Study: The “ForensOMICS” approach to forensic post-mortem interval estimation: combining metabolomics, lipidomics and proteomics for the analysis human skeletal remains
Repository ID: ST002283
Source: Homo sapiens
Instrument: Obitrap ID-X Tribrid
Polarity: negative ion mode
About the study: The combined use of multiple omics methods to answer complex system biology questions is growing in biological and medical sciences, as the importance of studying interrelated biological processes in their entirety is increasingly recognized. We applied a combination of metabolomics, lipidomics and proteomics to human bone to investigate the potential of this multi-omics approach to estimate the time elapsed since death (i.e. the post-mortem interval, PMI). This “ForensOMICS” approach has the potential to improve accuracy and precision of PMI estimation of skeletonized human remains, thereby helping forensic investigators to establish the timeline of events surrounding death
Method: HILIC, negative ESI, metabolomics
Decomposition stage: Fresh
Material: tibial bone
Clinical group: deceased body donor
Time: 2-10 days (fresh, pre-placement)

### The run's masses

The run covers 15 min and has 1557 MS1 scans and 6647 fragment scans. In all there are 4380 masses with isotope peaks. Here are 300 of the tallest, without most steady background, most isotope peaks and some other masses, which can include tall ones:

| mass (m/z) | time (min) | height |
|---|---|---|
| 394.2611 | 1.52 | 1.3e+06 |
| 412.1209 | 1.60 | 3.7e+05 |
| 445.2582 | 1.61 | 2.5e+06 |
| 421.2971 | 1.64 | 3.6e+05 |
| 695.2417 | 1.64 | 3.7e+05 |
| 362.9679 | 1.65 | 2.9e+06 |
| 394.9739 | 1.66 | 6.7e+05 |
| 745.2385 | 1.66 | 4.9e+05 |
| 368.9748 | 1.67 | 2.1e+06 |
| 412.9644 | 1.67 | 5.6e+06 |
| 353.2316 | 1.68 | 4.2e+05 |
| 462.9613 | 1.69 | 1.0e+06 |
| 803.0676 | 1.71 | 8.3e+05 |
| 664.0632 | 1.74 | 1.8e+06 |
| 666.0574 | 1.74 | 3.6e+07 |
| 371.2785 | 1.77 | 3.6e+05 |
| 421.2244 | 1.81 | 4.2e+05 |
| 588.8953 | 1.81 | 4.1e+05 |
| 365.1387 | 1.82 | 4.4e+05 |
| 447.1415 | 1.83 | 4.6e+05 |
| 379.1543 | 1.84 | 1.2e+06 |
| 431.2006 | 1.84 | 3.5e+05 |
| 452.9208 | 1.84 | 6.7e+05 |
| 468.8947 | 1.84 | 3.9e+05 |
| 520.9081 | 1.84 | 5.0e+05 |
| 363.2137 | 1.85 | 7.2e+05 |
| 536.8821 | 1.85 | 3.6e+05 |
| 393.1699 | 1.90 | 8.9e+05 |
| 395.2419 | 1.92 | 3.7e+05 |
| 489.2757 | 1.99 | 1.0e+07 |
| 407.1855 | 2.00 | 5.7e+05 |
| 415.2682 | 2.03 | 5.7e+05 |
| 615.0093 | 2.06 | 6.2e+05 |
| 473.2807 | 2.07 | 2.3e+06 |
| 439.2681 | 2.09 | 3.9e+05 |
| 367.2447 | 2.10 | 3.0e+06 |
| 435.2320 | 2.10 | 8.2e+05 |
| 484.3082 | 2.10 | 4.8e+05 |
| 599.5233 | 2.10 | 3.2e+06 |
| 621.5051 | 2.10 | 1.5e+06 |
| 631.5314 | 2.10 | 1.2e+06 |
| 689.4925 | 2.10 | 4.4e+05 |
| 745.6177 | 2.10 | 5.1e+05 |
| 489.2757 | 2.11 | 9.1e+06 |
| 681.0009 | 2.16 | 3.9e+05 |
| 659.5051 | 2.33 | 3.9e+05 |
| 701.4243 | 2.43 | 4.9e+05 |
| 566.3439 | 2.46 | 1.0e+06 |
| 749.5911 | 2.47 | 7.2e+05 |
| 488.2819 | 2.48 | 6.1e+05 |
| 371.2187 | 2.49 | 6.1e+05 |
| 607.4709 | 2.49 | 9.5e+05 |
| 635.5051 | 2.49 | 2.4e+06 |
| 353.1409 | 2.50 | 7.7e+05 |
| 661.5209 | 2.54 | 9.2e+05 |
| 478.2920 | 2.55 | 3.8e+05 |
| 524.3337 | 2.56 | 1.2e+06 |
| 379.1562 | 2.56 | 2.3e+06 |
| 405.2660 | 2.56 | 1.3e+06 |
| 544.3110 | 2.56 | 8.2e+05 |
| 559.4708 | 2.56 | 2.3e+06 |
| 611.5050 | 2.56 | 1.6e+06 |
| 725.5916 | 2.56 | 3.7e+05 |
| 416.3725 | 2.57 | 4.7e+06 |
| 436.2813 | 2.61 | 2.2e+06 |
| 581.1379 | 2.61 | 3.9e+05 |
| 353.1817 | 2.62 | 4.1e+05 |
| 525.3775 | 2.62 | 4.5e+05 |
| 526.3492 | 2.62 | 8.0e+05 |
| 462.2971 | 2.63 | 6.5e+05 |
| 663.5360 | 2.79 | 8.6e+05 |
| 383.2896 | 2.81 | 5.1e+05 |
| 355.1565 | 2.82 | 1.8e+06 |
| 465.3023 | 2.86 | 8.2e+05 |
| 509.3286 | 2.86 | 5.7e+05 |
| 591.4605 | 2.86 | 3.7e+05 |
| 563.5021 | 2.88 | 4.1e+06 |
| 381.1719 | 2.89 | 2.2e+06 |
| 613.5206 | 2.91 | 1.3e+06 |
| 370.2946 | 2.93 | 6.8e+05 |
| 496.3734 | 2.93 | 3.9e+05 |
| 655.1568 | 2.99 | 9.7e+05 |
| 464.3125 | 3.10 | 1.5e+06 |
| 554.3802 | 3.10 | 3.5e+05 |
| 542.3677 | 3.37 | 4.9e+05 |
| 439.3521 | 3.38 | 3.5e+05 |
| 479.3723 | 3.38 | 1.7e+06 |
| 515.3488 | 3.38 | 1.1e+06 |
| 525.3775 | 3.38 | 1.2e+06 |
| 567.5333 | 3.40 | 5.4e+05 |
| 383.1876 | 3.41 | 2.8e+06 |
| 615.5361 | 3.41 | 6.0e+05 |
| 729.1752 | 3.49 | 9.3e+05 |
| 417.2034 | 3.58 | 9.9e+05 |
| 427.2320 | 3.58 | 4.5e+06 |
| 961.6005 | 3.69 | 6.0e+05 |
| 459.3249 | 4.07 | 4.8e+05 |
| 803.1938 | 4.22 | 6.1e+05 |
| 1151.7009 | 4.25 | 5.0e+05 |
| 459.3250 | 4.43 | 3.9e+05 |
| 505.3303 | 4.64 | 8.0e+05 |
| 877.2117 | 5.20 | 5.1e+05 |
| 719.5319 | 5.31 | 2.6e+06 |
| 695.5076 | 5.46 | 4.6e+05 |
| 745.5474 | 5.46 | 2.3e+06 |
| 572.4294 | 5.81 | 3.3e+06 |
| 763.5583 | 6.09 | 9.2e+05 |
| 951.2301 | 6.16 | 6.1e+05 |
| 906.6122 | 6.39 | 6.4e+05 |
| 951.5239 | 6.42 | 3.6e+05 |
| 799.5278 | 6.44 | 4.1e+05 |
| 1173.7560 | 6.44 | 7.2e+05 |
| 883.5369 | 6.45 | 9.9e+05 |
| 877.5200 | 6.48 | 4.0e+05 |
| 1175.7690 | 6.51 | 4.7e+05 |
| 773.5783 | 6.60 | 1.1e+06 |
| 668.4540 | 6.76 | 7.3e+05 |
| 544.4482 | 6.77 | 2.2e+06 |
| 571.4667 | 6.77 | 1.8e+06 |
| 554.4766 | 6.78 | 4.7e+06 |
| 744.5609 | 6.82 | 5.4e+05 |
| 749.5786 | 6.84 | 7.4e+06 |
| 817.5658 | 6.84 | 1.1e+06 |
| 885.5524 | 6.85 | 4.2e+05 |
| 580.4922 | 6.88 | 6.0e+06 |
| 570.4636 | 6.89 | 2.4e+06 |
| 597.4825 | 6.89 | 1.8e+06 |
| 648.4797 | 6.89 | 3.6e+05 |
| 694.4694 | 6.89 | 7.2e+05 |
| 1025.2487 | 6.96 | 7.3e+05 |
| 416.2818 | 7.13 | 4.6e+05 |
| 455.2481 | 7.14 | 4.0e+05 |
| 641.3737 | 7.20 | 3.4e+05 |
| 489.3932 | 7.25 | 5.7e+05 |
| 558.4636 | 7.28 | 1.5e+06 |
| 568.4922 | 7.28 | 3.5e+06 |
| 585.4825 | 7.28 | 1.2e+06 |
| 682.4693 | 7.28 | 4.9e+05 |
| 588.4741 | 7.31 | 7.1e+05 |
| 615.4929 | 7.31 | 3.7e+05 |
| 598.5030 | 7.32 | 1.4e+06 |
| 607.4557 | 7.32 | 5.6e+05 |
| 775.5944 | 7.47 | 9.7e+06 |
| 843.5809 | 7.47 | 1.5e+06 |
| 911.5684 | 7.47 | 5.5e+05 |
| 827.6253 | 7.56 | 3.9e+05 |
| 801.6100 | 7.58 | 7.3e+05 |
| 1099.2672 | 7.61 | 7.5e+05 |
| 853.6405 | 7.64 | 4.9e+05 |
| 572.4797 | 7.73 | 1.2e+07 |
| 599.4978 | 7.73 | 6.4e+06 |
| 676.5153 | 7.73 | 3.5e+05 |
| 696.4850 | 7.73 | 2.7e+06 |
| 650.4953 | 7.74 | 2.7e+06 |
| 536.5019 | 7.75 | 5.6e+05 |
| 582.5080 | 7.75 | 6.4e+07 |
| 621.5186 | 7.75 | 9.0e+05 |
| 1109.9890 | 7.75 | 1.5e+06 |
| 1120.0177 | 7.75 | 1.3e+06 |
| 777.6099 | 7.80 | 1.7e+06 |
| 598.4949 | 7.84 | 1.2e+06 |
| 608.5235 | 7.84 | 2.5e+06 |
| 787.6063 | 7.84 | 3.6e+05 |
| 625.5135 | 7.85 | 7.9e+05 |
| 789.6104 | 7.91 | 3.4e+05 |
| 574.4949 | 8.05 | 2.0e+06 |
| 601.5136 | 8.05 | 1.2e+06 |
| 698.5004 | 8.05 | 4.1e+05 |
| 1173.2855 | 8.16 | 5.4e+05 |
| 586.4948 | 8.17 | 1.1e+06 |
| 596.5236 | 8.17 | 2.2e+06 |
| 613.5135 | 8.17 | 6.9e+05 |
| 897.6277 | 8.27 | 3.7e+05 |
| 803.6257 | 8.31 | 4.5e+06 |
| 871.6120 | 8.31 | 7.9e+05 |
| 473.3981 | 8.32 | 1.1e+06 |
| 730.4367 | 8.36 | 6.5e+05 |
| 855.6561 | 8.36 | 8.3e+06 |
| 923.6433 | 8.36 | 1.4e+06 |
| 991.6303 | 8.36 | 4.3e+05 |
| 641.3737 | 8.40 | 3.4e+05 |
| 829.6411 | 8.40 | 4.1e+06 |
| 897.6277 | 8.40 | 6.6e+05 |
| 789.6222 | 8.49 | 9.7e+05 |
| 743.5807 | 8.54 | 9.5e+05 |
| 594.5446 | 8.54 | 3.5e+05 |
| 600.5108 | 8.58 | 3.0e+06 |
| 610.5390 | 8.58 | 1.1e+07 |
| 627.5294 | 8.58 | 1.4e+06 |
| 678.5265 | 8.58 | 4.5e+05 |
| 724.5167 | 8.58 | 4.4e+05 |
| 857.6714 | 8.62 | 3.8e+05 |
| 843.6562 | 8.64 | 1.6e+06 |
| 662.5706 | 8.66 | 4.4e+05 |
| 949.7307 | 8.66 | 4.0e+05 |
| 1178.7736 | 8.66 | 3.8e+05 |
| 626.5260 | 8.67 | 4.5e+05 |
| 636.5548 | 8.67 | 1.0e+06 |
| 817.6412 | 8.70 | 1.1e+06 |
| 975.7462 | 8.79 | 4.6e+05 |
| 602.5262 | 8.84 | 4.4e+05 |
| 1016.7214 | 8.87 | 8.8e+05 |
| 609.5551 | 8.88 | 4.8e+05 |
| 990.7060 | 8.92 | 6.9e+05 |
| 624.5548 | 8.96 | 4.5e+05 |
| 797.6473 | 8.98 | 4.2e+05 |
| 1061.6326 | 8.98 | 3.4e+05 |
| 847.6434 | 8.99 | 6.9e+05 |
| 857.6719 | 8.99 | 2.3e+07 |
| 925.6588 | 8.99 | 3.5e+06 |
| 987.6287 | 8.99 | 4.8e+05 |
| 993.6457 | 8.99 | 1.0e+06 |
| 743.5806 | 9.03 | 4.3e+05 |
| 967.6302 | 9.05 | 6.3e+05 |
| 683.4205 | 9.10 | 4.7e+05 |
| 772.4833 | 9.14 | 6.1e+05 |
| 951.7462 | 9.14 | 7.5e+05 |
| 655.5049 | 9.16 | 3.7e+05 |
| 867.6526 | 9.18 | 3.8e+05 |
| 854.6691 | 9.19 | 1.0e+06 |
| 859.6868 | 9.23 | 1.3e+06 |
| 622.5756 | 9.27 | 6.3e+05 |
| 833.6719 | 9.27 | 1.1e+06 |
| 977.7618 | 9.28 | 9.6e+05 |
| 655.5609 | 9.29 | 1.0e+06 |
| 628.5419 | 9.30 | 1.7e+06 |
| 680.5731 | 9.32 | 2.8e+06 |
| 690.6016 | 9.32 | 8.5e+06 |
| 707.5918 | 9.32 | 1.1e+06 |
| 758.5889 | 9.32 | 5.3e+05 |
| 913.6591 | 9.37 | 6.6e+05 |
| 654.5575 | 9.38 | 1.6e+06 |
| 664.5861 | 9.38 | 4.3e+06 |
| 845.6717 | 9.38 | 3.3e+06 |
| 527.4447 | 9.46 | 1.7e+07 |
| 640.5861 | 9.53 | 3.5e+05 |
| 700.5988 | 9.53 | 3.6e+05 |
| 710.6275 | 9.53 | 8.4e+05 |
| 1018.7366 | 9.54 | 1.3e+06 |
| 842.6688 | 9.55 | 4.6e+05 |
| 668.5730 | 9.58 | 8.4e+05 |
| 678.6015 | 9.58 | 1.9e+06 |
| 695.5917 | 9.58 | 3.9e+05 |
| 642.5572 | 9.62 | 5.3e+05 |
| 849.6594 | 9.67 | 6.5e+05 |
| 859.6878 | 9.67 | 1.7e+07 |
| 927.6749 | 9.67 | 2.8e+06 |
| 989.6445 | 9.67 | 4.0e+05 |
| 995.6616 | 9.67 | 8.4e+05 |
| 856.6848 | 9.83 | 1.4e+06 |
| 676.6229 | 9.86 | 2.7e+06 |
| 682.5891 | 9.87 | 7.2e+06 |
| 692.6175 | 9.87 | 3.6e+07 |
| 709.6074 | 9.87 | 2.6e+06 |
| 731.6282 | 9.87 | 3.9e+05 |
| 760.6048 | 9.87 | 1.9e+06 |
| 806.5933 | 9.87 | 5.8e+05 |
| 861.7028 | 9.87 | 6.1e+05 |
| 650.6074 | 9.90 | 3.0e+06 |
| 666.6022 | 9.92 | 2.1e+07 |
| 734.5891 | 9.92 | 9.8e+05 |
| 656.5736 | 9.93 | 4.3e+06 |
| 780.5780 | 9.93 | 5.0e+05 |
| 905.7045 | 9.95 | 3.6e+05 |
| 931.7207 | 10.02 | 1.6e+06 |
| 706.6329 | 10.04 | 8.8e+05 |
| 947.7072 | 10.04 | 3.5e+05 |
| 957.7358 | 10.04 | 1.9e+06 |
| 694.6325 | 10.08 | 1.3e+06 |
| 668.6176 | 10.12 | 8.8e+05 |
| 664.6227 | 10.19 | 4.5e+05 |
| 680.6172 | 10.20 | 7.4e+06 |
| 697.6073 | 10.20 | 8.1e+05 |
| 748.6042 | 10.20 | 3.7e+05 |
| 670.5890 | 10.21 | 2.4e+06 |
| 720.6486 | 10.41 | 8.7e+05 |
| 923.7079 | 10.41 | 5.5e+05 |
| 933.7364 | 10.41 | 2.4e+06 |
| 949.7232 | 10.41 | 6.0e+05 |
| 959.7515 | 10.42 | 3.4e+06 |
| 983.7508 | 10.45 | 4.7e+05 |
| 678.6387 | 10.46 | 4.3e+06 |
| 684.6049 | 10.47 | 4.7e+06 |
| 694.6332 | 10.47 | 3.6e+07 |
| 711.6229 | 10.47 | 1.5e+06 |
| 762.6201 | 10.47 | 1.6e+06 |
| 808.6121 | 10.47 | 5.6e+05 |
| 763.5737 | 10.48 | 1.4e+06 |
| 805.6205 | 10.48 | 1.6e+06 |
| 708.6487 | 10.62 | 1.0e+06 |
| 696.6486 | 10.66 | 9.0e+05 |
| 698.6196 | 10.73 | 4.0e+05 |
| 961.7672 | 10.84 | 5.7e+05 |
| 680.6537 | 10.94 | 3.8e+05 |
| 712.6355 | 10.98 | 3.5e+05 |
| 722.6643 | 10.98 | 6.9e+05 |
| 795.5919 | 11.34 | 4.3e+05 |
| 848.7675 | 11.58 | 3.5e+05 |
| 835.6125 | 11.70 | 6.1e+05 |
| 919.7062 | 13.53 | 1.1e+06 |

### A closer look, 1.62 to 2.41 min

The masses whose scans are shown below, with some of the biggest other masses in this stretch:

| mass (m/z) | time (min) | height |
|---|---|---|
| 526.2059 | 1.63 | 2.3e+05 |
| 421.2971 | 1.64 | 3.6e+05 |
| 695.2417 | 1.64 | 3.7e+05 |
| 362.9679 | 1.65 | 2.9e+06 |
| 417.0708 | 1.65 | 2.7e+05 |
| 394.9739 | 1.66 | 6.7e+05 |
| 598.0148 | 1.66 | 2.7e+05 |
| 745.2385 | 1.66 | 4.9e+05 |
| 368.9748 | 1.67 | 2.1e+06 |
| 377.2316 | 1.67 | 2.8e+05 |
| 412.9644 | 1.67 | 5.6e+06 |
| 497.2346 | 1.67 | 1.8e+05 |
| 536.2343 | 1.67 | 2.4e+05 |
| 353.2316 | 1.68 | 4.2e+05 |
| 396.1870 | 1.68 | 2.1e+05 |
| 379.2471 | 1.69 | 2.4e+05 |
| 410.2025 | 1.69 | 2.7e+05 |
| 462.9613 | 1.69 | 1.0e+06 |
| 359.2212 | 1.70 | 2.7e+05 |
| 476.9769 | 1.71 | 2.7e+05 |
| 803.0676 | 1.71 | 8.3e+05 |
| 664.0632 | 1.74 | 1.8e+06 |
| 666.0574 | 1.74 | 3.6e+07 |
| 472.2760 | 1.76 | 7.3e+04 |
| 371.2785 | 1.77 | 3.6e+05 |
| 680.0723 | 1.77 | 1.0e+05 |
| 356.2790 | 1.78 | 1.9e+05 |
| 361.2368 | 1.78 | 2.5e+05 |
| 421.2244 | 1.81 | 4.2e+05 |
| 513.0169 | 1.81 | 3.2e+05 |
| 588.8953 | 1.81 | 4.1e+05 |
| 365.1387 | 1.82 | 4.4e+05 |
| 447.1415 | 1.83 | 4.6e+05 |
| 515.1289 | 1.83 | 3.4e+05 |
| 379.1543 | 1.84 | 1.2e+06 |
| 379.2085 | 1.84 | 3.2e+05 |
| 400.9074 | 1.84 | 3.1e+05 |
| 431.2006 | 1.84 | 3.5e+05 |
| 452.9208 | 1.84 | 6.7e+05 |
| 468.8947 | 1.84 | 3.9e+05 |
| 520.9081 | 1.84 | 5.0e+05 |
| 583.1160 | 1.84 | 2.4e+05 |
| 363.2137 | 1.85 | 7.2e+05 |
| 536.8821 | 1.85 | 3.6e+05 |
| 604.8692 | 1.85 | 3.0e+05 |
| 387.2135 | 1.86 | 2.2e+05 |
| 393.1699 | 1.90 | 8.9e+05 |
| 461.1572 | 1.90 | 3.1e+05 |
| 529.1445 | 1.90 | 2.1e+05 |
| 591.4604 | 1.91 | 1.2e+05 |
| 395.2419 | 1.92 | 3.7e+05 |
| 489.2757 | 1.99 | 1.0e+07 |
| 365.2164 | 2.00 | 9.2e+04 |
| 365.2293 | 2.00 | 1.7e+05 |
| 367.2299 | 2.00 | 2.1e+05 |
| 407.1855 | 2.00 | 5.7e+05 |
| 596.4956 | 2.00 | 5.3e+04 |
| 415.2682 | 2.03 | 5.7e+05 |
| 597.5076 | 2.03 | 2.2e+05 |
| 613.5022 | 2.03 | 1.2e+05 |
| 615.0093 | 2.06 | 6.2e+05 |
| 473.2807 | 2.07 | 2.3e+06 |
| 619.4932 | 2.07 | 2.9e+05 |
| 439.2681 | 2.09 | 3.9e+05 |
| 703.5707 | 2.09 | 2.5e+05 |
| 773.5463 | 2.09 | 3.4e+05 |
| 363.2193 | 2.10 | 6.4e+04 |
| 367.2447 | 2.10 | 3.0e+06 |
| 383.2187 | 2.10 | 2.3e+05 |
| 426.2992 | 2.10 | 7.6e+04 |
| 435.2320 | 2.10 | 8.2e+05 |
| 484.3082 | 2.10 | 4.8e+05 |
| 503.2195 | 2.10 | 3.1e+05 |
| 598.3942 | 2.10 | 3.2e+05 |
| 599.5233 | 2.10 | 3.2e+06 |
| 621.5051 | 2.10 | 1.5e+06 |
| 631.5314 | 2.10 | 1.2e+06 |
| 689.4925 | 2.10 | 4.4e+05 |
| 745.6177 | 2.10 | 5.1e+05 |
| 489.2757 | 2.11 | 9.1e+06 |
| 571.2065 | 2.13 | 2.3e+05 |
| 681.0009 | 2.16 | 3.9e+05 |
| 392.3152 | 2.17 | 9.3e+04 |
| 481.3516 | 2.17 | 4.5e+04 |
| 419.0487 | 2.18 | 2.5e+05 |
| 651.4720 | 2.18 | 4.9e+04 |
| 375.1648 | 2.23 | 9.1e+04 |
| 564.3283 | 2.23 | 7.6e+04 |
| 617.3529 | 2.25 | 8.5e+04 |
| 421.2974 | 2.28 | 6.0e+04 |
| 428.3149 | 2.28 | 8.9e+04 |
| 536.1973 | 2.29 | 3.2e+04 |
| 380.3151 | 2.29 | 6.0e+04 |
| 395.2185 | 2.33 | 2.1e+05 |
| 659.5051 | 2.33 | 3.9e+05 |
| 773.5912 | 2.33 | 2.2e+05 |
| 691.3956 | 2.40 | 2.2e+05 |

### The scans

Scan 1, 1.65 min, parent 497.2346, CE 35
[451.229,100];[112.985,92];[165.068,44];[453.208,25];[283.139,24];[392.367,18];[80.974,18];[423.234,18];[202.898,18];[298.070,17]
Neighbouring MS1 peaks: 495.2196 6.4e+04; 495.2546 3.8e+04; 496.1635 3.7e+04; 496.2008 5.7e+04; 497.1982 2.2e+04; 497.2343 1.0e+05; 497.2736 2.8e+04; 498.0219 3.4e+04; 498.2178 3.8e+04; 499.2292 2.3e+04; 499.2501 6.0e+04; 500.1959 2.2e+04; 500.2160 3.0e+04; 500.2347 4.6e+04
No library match. Formula: undetermined. Mass differences fit CH2O2 to 451.229, C2H2O3 to 423.234.

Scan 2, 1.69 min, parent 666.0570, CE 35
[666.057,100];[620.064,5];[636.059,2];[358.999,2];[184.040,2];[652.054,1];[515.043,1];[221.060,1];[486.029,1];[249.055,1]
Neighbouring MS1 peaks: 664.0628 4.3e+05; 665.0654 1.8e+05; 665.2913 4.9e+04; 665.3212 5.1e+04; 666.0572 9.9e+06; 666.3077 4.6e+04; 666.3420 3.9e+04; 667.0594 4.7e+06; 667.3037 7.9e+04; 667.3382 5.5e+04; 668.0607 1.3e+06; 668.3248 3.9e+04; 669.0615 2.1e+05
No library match. Ranked ion formulas (unconfirmed): C19H25NO23P- 0.10.

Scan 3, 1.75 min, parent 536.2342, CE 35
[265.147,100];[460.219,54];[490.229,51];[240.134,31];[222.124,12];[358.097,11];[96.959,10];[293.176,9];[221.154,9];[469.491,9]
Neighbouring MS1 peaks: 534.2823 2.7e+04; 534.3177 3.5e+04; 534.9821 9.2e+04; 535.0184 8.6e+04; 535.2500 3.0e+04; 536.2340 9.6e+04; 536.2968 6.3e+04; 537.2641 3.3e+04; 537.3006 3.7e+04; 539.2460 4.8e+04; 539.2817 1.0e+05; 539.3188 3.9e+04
The ion is C24H34N5O9-. Class: Polypeptides. This scan alone may not settle the call.
Peaks: 490.229 C23H32N5O7- (loss of CH2O2); 460.219 C22H30N5O6- (loss of C2H4O3); 358.097 C12H16N5O8-; 240.134 C11H18N3O3-; 222.124 C11H16N3O2-; 221.154 C14H21O2-

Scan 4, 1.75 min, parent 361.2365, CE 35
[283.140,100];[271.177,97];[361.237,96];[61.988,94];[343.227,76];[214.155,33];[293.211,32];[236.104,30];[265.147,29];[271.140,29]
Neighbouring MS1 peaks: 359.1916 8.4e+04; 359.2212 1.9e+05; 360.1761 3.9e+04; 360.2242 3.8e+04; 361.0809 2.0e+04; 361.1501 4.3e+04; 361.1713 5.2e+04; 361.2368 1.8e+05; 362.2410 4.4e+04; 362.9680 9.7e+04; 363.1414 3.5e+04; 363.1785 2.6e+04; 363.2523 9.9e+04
The ion is C22H33O4-. This scan alone may not settle the call. Some main peaks are unassigned, so the spectrum may be mixed.

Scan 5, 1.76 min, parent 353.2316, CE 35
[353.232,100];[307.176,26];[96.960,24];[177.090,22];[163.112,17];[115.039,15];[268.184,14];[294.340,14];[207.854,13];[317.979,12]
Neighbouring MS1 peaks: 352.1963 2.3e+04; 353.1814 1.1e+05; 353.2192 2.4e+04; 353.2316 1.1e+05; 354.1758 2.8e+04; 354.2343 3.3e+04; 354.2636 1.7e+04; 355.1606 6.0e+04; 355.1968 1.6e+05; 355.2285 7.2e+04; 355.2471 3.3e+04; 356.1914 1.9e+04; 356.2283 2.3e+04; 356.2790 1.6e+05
The ion is C20H33O5-. This scan alone may not settle the call. The spectrum may be mixed.

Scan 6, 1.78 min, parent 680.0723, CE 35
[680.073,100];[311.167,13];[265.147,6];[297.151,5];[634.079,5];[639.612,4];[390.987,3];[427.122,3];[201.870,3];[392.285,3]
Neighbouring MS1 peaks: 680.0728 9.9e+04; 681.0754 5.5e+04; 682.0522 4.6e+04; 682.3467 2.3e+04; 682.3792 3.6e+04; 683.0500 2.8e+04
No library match. Formula: undetermined.

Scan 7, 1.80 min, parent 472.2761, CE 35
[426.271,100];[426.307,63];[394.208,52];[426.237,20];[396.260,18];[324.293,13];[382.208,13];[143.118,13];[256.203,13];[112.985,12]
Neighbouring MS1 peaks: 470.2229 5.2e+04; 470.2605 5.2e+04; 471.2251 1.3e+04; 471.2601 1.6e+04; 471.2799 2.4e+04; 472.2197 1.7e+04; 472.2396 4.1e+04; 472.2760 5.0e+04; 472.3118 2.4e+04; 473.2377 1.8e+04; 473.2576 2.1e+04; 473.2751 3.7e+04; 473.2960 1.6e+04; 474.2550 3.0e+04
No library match. Formula: undetermined. Mass differences fit CH2O2 to 426.271. The spectrum may be mixed.

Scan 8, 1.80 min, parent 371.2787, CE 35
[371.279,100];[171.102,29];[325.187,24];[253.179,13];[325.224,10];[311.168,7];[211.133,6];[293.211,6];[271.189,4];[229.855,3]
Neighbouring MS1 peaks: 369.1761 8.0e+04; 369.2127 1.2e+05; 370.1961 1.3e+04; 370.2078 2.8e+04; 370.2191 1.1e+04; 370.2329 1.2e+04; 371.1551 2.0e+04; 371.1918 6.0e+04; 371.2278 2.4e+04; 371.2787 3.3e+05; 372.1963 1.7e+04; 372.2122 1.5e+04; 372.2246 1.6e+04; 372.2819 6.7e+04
C21H39O5-; most likely C21H40O5 as [M-H]-. No structure assigned. This scan alone may not settle the call.
Peaks: 371.279 C21H39O5- precursor; 293.211 C18H29O3-; 271.189 C15H27O4-; 253.179 C15H25O3-; 211.133 C12H19O3-; 171.102 C9H15O3-

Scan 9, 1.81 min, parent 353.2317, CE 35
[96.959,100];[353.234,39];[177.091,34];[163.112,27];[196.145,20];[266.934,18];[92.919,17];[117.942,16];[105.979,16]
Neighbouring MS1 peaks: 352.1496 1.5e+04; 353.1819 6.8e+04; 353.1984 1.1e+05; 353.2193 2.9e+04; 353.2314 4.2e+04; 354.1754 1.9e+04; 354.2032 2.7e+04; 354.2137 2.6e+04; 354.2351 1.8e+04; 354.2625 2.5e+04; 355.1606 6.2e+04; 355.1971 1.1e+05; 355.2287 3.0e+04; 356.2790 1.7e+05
The ion is C20H33O5-. This scan alone may not settle the call. The spectrum may be mixed.

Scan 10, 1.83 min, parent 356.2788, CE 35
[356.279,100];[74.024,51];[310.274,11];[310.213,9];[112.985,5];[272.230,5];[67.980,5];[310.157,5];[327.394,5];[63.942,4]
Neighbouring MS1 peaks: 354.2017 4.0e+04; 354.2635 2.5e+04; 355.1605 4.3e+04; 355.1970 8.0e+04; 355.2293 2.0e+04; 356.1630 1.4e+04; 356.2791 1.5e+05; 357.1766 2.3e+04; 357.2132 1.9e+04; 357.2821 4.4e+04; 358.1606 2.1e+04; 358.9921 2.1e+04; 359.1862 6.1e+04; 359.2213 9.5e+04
Best ion formula, uncertain: C20H38NO4-. This scan alone may not settle the call.
Peaks: 356.279 C20H38NO4- precursor; 310.274 C19H36NO2- (loss of CH2O2); 74.024 C2H4NO2-

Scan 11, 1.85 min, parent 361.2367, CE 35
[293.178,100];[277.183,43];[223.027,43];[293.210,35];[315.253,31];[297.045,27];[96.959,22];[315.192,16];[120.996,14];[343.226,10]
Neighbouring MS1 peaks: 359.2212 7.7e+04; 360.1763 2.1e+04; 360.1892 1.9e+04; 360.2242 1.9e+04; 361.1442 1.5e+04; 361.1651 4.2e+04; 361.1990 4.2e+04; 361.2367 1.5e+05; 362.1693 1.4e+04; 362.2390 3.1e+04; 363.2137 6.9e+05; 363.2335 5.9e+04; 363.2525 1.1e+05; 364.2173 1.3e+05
The ion is C22H33O4-. This scan alone may not settle the call.

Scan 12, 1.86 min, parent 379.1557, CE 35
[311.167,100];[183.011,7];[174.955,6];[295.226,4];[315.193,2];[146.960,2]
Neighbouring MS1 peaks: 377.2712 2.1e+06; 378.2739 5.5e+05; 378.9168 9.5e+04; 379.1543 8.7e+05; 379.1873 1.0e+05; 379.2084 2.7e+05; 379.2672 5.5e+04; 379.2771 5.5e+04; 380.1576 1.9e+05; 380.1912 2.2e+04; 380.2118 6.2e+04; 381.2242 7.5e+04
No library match. Ranked ion formulas (unconfirmed): C20H27O5S- 0.15.

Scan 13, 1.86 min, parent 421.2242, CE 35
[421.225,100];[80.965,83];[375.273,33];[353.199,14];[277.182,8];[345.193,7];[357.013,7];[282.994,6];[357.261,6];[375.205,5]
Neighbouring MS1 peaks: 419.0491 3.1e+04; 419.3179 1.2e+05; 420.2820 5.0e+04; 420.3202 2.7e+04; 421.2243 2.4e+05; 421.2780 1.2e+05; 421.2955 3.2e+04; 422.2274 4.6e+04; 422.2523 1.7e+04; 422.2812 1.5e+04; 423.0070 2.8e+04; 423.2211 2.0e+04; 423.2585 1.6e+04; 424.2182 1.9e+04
C20H37O7S-; most likely C20H38O7S as [M-H]-. No structure assigned.
Peaks: 421.225 C20H37O7S- precursor; 357.261 C20H37O5- (loss of O2S); 345.193 C17H29O7- (loss of C3H8S); 80.965 HO3S-
Possible structures for C20H38O7S [M-H]- (probability): 0.26 Docusate, CCCCC(CC)COC(=O)CC(C(=O)OCC(CC)CCCC)S(=O)(=O)O; 0.10 1,4-dioctoxy-1,4-dioxobutane-2-sulfonic acid, CCCCCCCCOC(=O)CC(C(=O)OCCCCCCCC)S(=O)(=O)O; 0.08 2,3-bis(2-ethylhexyl)-2-sulfobutanedioic acid, CCCCC(CC)CC(C(=O)O)C(CC(CC)CCCC)(C(=O)O)S(=O)(=O)O; 0.56 something else

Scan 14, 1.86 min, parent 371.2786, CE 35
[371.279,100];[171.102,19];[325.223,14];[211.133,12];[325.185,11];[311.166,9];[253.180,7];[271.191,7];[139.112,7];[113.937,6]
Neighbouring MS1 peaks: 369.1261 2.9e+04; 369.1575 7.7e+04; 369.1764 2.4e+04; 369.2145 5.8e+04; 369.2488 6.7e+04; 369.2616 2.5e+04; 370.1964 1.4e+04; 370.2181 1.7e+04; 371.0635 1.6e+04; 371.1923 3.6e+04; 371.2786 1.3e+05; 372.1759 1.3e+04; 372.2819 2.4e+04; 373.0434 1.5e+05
The ion is C21H39O5-. This scan alone may not settle the call.

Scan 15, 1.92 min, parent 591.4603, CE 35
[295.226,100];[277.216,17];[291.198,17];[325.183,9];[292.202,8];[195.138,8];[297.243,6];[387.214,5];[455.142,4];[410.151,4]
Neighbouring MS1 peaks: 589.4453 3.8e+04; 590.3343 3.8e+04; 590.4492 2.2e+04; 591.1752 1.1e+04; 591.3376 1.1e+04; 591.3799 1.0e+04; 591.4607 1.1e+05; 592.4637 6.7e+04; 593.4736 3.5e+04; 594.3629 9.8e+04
The ion is C36H63O6-.
Peaks: 297.243 C18H33O3-; 295.226 C18H31O3-; 277.216 C18H29O2-; 195.138 C12H19O2-

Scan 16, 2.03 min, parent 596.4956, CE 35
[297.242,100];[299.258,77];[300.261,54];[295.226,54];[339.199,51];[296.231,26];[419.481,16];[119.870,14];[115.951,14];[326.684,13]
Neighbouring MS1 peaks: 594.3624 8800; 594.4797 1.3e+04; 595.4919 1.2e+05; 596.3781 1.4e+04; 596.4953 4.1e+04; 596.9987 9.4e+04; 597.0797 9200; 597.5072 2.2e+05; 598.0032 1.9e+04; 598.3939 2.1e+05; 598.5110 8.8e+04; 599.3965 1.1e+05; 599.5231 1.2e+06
Best ion formula, uncertain: C36H67O6-. What was isolated is the M+1 isotope of that ion. The spectrum may be mixed.

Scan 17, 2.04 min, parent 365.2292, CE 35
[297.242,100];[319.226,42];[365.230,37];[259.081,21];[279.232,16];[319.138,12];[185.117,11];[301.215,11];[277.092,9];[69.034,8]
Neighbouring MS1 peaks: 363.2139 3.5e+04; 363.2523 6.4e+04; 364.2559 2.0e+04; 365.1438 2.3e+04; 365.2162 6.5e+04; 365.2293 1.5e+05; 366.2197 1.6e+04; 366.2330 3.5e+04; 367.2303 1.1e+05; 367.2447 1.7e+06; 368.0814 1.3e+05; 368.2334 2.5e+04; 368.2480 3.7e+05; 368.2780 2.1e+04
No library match. Ranked ion formulas (unconfirmed): C21H33O5- 0.34.

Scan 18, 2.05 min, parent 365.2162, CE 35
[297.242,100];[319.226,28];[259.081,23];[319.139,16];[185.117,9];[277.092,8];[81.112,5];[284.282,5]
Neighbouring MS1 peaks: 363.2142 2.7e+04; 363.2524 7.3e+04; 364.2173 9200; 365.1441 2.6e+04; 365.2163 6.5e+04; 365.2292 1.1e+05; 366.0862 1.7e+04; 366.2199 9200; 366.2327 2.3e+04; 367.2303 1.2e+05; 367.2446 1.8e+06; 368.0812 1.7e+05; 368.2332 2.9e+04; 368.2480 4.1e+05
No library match. Ranked ion formulas (unconfirmed): C21H33O3S- 0.17. The spectrum may be mixed.

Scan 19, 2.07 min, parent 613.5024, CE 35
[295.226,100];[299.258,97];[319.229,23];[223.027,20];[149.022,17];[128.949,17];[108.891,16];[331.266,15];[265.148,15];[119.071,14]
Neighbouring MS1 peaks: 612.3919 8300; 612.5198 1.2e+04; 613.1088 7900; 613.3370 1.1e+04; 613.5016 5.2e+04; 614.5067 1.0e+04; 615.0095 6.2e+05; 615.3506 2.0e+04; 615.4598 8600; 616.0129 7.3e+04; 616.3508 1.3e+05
Best ion formula, uncertain: C36H69O7-.
Peaks: 331.266 C22H35O2-; 319.229 C20H31O3-; 299.258 C18H35O3-; 295.226 C18H31O3-; 119.071 C5H11O3-

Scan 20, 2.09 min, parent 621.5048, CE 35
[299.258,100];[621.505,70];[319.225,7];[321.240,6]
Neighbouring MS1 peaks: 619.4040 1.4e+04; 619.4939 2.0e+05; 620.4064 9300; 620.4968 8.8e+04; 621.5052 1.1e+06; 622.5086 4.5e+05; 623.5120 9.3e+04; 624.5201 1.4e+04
The ion is C36H70NaO6-. Another ion of the same compound would help confirm this.
Peaks: 621.505 C36H70NaO6- precursor; 299.258 C18H35O3-

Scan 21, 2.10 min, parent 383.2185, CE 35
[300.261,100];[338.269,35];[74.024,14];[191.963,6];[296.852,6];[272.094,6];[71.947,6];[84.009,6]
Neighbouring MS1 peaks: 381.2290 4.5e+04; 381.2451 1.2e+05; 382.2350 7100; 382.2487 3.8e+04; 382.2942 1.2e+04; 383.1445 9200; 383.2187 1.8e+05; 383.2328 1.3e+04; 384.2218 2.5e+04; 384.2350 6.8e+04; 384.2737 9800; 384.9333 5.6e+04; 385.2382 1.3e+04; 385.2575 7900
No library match. Formula: undetermined.

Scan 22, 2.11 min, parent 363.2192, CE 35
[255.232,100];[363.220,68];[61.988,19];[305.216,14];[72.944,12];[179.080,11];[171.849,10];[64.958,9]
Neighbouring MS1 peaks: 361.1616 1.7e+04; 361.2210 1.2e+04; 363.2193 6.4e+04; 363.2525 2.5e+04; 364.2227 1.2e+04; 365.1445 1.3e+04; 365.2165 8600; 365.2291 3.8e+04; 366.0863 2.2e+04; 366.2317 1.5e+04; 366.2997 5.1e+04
Best ion formula, uncertain: C18H35O5S-.
Peaks: 363.220 C18H35O5S- precursor; 305.216 C16H33O3S- (loss of C2H2O2); 255.232 C16H31O2-

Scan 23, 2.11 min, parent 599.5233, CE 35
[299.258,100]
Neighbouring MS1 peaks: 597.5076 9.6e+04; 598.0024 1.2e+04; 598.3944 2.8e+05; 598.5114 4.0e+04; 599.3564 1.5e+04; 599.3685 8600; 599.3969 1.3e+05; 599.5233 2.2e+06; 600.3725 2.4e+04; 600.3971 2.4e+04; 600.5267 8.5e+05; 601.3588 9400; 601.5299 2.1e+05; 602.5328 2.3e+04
The ion is C36H71O6-. Class: Fatty Acyls.
Peaks: 299.258 C18H35O3-

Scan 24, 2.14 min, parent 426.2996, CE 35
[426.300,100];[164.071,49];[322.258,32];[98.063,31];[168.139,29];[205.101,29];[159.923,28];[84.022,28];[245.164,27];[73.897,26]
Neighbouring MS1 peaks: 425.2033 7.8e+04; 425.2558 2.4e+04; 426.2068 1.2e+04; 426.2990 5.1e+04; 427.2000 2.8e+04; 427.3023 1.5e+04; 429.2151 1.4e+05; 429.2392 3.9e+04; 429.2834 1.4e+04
Best ion formula, uncertain: C27H40NO3-. This scan alone may not settle the call.

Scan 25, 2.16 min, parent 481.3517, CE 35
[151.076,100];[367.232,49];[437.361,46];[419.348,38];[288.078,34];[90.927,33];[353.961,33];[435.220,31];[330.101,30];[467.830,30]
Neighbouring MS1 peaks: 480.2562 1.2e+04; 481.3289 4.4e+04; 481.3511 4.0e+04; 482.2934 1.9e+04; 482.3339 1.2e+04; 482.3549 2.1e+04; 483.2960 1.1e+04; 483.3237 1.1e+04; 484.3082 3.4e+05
The ion is C28H49O6-. This scan alone may not settle the call. Some main peaks are unassigned, so the spectrum may be mixed. The spectrum may be mixed.

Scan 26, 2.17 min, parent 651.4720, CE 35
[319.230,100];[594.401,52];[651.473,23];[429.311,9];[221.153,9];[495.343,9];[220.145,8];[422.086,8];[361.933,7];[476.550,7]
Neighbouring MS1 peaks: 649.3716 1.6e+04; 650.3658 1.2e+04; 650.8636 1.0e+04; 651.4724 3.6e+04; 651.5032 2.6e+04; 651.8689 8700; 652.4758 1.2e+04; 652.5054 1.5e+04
Tentatively the lipid SM 27:0;O2 (C32H67N2O6P, [M+HCOO]-). This scan alone may not settle the call. The spectrum may be mixed.
Peaks: 651.473 C33H68N2O8P- precursor; 495.343 C25H52O7P-; 221.153 C14H21O2-

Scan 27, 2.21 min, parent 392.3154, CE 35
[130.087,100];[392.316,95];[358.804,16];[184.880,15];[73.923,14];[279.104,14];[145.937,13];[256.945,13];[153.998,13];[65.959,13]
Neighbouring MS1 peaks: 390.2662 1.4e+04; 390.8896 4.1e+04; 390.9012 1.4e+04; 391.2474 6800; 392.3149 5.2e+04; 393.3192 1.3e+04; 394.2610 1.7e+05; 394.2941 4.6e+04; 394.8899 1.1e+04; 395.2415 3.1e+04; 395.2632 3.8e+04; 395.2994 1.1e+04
The ion is C24H42NO3-. This scan alone may not settle the call.

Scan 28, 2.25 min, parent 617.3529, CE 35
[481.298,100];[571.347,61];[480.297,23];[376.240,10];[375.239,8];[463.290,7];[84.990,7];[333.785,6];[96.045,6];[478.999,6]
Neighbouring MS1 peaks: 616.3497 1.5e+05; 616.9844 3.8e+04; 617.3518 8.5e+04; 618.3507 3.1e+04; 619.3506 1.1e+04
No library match. Ranked ion formulas (unconfirmed): C32H49N4O8- 0.13. Mass differences fit CH2O2 to 571.347.

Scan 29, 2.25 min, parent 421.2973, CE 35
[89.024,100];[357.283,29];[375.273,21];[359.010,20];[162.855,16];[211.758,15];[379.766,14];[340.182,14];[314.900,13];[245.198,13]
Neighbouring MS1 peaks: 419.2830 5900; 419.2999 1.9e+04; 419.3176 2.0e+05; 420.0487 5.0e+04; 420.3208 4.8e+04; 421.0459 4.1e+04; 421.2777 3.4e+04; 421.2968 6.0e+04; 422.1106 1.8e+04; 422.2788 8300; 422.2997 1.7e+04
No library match. Formula: undetermined. The spectrum may be mixed.

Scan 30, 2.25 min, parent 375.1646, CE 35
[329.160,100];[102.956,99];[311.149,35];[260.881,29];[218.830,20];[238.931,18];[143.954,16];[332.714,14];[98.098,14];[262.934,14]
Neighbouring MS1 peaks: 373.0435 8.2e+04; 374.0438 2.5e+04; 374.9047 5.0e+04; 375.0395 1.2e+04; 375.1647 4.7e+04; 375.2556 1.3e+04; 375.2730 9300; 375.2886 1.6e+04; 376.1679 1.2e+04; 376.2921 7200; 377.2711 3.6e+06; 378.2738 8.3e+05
Best ion formula, uncertain: C17H27O9-. This scan alone may not settle the call. Some main peaks are unassigned, so the spectrum may be mixed. The spectrum may be mixed.

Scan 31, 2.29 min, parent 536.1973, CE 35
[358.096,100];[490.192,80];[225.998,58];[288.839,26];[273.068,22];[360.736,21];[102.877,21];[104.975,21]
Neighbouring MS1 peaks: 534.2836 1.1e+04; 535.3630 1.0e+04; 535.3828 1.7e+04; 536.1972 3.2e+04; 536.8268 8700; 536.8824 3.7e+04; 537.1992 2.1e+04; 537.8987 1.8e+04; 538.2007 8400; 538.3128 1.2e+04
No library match. Formula: undetermined. Mass differences fit CH2O2 to 490.192.

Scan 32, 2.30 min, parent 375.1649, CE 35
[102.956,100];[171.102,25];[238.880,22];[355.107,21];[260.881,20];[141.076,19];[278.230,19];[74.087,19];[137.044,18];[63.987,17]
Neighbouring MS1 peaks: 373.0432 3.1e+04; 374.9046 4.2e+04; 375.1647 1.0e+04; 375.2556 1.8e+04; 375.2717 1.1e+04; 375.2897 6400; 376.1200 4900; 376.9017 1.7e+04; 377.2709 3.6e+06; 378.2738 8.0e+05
Best ion formula, uncertain: C17H27O9-. This scan alone may not settle the call. Some main peaks are unassigned, so the spectrum may be mixed. The spectrum may be mixed.

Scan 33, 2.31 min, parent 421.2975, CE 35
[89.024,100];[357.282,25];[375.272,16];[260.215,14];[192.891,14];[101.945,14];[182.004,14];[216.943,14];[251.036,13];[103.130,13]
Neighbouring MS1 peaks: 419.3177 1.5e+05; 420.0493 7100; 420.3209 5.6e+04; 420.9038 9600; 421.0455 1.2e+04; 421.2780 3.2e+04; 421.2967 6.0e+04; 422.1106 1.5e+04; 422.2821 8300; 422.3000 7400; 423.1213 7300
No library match. Formula: undetermined. Mass differences fit CH2O2 + H2O to 357.282.

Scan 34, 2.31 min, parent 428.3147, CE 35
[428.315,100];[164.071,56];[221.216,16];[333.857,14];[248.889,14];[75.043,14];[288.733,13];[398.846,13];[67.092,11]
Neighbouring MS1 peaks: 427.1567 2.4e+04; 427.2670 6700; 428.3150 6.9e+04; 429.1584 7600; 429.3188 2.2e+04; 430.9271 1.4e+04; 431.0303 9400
Tentatively the lipid FA 18:1 amide of phenylalanine (C27H43NO3, [M-H]-). This scan alone may not settle the call.
Peaks: 428.315 C27H42NO3- precursor; 164.071 C9H10NO2-; 75.043 C3H7O2-

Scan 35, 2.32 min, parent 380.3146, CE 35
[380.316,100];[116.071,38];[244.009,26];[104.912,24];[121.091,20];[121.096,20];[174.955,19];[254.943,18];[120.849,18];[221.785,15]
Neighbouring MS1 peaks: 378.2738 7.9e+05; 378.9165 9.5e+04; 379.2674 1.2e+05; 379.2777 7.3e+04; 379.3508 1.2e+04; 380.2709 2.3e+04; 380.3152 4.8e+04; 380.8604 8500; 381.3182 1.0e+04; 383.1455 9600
The ion is C23H42NO3-. This scan alone may not settle the call.

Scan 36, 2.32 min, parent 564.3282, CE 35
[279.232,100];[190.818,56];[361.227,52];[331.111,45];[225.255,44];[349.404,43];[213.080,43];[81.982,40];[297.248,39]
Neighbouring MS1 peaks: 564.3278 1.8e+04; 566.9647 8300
Tentatively the lipid LPC 18:2 (C26H50NO7P, [M+HCOO]-). Some main peaks are unassigned, so the spectrum may be mixed.

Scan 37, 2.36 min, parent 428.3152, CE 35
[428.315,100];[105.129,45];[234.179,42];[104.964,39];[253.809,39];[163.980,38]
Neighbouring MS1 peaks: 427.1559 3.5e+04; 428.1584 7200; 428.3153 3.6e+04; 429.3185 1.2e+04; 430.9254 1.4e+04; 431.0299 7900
The ion is C27H42NO3-. This scan alone may not settle the call. Some main peaks are unassigned, so the spectrum may be mixed.

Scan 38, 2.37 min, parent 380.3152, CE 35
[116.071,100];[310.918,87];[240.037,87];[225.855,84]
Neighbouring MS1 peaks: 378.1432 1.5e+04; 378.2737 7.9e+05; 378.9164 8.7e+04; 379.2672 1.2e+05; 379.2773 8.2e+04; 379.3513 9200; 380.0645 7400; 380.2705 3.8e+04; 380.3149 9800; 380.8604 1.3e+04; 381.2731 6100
Best ion formula, uncertain: C23H42NO3-. Some main peaks are unassigned, so the spectrum may be mixed. The spectrum may be mixed.

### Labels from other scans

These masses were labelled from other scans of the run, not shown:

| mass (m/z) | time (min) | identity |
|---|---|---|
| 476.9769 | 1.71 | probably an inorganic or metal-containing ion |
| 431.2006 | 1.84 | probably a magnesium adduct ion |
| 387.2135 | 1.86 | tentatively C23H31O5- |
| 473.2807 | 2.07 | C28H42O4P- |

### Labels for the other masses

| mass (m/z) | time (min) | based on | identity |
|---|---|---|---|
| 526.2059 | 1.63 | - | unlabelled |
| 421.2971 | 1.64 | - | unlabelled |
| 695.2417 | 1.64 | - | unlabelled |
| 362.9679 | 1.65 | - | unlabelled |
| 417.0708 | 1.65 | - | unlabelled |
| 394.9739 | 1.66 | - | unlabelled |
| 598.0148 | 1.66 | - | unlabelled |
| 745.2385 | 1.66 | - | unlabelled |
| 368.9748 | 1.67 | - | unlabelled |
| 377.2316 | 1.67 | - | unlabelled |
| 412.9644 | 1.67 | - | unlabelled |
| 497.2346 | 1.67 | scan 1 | unlabelled |
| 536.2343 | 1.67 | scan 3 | probably C24H34N5O9- |
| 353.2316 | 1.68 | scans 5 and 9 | probably C20H33O5- (the spectrum may be mixed) |
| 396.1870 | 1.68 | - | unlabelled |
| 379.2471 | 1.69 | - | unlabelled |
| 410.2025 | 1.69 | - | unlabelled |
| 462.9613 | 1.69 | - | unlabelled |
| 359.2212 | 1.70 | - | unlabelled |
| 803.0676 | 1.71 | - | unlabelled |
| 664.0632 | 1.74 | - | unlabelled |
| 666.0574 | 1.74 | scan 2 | unlabelled |
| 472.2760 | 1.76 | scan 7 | unlabelled |
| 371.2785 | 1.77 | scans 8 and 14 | probably C21H40O5 [M-H]- |
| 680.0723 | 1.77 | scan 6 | unlabelled |
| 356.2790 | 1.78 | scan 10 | tentatively C20H38NO4- |
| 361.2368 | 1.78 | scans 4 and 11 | probably C22H33O4- (the spectrum may be mixed) |
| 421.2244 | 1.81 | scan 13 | probably C20H38O7S [M-H]- |
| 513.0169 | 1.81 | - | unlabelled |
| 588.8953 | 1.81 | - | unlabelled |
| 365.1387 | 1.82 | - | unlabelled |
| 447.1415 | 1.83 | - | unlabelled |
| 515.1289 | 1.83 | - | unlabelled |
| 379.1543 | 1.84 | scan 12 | unlabelled |
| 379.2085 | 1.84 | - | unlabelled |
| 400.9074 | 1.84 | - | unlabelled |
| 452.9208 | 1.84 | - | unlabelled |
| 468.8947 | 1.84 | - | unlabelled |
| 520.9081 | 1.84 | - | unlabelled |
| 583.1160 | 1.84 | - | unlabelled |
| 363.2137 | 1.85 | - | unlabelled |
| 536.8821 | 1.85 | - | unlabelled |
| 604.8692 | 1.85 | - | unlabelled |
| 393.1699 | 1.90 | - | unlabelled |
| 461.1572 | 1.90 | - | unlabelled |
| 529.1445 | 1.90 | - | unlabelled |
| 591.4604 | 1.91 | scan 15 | C36H63O6- |
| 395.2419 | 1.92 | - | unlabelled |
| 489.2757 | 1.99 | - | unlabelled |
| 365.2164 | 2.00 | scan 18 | unlabelled |
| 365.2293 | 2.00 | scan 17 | unlabelled |
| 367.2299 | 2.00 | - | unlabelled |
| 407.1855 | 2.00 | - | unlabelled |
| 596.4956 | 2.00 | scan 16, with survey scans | probably an isotope peak of 595.4920 |
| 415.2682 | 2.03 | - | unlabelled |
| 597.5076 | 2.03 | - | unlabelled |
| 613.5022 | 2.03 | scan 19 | tentatively C36H69O7- |
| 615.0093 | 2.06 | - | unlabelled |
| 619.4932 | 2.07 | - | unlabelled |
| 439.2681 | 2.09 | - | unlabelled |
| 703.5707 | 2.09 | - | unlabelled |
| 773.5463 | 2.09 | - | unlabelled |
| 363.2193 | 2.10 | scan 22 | tentatively C18H35O5S- |
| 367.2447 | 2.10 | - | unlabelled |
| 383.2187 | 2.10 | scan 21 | unlabelled |
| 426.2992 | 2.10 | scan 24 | tentatively C27H40NO3- |
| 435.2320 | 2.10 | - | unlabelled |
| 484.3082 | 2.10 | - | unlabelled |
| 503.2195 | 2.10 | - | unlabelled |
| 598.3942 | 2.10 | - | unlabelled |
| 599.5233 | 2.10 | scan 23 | C36H71O6- |
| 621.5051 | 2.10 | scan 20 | probably C36H70NaO6- |
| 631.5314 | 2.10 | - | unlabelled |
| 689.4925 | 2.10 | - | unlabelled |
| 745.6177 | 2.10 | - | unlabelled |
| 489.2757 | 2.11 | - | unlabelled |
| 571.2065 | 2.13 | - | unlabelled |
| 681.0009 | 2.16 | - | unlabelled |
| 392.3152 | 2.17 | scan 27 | probably C24H42NO3- |
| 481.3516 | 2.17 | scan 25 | probably C28H49O6- (the spectrum may be mixed) |
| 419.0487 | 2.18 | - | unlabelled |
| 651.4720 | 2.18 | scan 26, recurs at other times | tentatively SM 27:0;O2, C32H67N2O6P [M+HCOO]- (the spectrum may be mixed) (perhaps background, or a peak's tail) |
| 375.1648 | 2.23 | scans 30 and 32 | tentatively C17H27O9- (the spectrum may be mixed) |
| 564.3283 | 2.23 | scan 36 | tentatively LPC 18:2, C26H50NO7P [M+HCOO]- (the spectrum may be mixed) |
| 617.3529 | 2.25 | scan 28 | unlabelled |
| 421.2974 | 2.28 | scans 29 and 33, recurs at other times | unlabelled (perhaps background, or a peak's tail) |
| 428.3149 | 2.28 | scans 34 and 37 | tentatively FA 18:1 amide of phenylalanine, C27H43NO3 [M-H]- |
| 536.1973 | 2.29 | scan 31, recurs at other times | unlabelled (perhaps background, or a peak's tail) |
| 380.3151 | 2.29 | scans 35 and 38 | probably C23H42NO3- |
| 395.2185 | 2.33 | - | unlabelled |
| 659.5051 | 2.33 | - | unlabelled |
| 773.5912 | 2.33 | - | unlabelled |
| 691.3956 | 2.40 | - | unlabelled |